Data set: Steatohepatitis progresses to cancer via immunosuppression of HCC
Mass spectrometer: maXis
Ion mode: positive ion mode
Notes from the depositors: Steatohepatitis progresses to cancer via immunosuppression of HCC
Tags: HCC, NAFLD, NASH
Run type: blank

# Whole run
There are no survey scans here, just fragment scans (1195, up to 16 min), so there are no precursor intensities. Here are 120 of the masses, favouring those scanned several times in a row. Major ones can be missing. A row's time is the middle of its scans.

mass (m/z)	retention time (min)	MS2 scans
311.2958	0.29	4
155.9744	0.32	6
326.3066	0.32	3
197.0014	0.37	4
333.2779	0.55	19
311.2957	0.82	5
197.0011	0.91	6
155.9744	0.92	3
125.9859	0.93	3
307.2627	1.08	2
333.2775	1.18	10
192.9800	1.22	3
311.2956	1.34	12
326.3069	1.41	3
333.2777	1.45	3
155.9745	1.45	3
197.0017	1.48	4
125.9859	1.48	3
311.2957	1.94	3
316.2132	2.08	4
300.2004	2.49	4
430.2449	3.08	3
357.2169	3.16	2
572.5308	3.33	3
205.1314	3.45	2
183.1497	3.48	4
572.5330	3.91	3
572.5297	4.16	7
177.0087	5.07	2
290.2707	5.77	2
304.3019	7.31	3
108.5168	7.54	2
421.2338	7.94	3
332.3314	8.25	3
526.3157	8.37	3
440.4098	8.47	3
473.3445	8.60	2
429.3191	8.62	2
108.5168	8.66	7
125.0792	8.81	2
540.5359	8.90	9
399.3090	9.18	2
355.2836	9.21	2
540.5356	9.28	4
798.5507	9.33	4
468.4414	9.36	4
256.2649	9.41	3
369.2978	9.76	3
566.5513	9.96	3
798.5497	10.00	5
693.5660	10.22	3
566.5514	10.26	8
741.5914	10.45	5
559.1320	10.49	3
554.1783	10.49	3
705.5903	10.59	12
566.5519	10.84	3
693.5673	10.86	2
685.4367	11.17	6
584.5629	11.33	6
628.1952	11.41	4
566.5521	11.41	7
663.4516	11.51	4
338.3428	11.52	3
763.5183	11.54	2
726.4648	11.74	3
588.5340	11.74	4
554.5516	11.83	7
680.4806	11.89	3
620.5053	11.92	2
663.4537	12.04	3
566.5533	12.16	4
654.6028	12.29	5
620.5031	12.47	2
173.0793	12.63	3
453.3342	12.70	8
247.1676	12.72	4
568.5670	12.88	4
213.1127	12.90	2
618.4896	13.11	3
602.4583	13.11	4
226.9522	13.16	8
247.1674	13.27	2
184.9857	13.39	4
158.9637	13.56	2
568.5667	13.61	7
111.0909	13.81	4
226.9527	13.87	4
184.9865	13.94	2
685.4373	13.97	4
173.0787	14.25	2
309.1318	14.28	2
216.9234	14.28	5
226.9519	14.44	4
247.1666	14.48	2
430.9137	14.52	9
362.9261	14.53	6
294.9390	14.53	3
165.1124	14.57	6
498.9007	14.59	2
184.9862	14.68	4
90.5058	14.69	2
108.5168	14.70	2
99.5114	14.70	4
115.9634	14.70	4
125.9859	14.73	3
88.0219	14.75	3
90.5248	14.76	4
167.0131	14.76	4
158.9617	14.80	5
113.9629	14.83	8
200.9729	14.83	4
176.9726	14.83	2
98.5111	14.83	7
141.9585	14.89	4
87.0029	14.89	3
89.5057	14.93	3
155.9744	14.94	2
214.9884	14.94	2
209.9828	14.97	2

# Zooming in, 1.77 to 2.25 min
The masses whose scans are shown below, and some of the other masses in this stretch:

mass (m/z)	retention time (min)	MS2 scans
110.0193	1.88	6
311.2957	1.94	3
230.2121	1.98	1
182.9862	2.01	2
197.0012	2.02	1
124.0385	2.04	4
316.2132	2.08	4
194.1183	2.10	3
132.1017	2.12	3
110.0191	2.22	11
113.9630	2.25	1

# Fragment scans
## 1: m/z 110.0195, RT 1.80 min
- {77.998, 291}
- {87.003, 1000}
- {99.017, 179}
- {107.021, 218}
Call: Reads as inorganic or metal-containing ion. A better scan would help confirm this.

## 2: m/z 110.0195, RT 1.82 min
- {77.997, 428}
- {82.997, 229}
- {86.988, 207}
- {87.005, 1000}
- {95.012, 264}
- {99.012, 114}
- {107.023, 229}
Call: Reads as inorganic or metal-containing ion. A better scan would help confirm this.

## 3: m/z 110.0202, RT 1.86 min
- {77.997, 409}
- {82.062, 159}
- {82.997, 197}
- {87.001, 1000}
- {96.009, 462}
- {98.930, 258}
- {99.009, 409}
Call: Reads as inorganic or metal-containing ion.

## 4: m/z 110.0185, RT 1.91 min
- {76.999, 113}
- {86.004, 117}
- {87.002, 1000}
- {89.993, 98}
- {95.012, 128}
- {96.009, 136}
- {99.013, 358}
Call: Reads as inorganic or metal-containing ion.

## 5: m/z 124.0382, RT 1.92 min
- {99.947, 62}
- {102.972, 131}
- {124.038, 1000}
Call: The ion is C6H6NO2+. A better scan would help confirm this.

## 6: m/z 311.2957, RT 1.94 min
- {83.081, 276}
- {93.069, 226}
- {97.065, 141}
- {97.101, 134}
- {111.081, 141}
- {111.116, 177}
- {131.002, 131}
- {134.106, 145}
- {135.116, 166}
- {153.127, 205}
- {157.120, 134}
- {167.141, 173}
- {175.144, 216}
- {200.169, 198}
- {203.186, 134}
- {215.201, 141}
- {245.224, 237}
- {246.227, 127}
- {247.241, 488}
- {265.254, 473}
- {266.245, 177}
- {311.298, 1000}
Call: Precursor loses C2H6O to 265.254. By mass alone: 111.116 C8H15+, 97.101 C7H13+.

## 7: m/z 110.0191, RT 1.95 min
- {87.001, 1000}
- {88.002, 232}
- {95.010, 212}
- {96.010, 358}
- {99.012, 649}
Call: Reads as inorganic or metal-containing ion. A better scan would help confirm this.

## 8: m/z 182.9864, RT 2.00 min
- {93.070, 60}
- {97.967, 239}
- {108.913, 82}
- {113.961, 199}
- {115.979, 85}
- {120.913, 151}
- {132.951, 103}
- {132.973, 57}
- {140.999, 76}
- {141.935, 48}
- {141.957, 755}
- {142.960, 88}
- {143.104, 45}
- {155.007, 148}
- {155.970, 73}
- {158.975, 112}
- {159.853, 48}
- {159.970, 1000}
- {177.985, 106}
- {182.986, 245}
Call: Reads as inorganic or metal-containing ion.

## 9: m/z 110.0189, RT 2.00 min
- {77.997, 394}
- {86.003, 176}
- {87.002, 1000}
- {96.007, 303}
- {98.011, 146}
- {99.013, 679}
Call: Reads as inorganic or metal-containing ion.

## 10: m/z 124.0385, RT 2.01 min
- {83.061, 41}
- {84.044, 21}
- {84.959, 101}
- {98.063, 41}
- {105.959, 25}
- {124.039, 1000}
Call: The ion is C6H6NO2+. A better scan would help confirm this.

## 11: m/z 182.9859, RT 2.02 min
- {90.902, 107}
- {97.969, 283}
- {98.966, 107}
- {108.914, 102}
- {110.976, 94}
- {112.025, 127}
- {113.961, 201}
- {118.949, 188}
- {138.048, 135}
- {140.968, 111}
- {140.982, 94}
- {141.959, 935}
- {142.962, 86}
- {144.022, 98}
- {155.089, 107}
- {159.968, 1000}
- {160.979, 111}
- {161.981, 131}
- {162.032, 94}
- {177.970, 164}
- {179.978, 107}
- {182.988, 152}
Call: Reads as inorganic or metal-containing ion. A better scan would help confirm this.

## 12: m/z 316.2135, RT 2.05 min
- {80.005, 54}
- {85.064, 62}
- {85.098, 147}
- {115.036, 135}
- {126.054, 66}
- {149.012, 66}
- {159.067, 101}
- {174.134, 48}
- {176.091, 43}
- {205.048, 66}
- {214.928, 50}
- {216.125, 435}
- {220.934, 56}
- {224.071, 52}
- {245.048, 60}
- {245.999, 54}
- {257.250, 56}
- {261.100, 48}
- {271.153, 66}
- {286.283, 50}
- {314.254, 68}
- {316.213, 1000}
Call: Ion formula probably C16H30NO5+.

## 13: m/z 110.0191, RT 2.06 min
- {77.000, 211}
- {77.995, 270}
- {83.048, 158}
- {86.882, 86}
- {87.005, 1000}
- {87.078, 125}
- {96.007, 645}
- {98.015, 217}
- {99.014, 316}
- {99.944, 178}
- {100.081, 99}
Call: Reads as inorganic or metal-containing ion.

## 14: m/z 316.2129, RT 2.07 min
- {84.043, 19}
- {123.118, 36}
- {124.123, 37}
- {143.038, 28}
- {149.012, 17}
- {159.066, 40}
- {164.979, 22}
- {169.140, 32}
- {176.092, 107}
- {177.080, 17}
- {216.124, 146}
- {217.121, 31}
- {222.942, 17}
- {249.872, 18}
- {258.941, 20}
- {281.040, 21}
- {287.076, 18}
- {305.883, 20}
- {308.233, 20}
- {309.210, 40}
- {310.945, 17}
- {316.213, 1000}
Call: Ion formula probably C16H30NO5+. A better scan would help confirm this.

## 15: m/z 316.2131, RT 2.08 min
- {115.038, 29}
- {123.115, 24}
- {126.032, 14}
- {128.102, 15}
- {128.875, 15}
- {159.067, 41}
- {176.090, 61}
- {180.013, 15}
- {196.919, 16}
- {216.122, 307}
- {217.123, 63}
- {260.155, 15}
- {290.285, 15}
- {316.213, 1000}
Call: Ion formula probably C16H30NO5+.
Peak formulas, by exact mass: 115.038: C5H7O3+; 159.067: C7H11O4+ (C9H19NO lost); 216.122: C10H18NO4+ (C6H12O lost); 316.213: precursor
Ranked candidates for C16H29NO5 [M+H]+: COC(=O)CCC(=O)OCCN1C(C)(C)CC(O)CC1(C)C, p=0.20; C=C(CC(=O)OC)OOCCN1C(C)(C)CC(O)CC1(C)C, p=0.11; none of these, p=0.69

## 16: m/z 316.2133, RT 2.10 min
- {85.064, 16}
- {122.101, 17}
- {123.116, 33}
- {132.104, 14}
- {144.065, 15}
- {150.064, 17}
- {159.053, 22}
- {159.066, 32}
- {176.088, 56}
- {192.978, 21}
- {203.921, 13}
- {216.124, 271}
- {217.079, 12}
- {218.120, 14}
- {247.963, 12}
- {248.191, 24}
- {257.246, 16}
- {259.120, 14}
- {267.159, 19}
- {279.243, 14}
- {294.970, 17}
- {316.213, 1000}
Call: Ion formula probably C16H30NO5+.
Peak formulas, by exact mass: 85.064: C5H9O+; 123.116: C9H15+ (C7H15NO5 lost); 144.065: C6H10NO3+ (C10H20O2 lost); 159.066: C7H11O4+ (C9H19NO lost); 216.124: C10H18NO4+ (C6H12O lost); 267.159: C15H23O4+; 316.213: precursor
Ranked candidates for C16H29NO5 [M+H]+: COC(=O)CCC(=O)OCCN1C(C)(C)CC(O)CC1(C)C, p=0.20; C=C(CC(=O)OC)OOCCN1C(C)(C)CC(O)CC1(C)C, p=0.06; none of these, p=0.74

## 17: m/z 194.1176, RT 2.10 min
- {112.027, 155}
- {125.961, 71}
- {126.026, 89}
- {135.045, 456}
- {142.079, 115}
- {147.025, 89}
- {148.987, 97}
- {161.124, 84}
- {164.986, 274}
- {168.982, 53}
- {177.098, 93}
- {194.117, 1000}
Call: Ion formula probably C11H16NO2+.

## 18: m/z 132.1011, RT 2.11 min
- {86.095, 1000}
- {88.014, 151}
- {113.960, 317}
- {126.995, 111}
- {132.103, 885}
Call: C6H14NO2+; most likely C6H13NO2 as [M+H]+. No structure assigned.
Peak formulas, by exact mass: 86.095: C5H12N+ (CH2O2 lost); 132.103: precursor
Ranked candidates for C6H13NO2 [M+H]+: Isoleucine, CCC(C)C(N)C(=O)O, p=0.26; Leucine, CC(C)CC(N)C(=O)O, p=0.05; none of these, p=0.69

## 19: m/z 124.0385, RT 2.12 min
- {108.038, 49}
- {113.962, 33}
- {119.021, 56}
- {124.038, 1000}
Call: The ion is C6H6NO2+. A better scan would help confirm this.

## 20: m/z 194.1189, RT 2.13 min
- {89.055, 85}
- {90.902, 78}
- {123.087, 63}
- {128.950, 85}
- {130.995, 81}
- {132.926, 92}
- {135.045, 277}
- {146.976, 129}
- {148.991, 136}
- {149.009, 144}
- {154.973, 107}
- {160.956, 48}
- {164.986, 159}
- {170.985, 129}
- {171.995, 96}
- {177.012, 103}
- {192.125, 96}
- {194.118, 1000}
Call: Ion formula probably C11H16NO2+. A better scan would help confirm this.

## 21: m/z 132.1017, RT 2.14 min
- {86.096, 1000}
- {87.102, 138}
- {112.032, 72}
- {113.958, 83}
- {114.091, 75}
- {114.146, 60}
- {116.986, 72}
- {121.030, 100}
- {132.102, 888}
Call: [M+H]+ of C6H13NO2; a weak lead is Leucine, CC(C)CC(N)C(=O)O or something close to it. A better scan would help confirm this.
Peak formulas, by exact mass: 86.096: C5H12N+ (CH2O2 lost); 114.091: C6H12NO+ (H2O lost); 132.102: precursor

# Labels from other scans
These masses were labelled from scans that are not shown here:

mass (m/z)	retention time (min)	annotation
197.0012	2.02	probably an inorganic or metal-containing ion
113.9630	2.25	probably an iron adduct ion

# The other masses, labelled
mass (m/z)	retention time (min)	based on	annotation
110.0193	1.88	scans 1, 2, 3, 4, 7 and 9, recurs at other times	probably an inorganic or metal-containing ion (perhaps background, or a peak's tail)
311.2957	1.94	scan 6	unassigned
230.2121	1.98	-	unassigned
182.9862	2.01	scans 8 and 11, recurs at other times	probably an inorganic or metal-containing ion (perhaps background, or a peak's tail)
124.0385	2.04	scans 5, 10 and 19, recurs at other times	probably C6H6NO2+ (perhaps background, or a peak's tail)
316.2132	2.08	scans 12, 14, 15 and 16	tentatively C16H30NO5+
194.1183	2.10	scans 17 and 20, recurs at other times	tentatively C11H16NO2+ (perhaps background, or a peak's tail)
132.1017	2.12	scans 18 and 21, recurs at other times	tentatively Leucine or an isomer, C6H13NO2 [M+H]+ (perhaps background, or a peak's tail)
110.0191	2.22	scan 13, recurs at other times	probably an inorganic or metal-containing ion (perhaps background, or a peak's tail)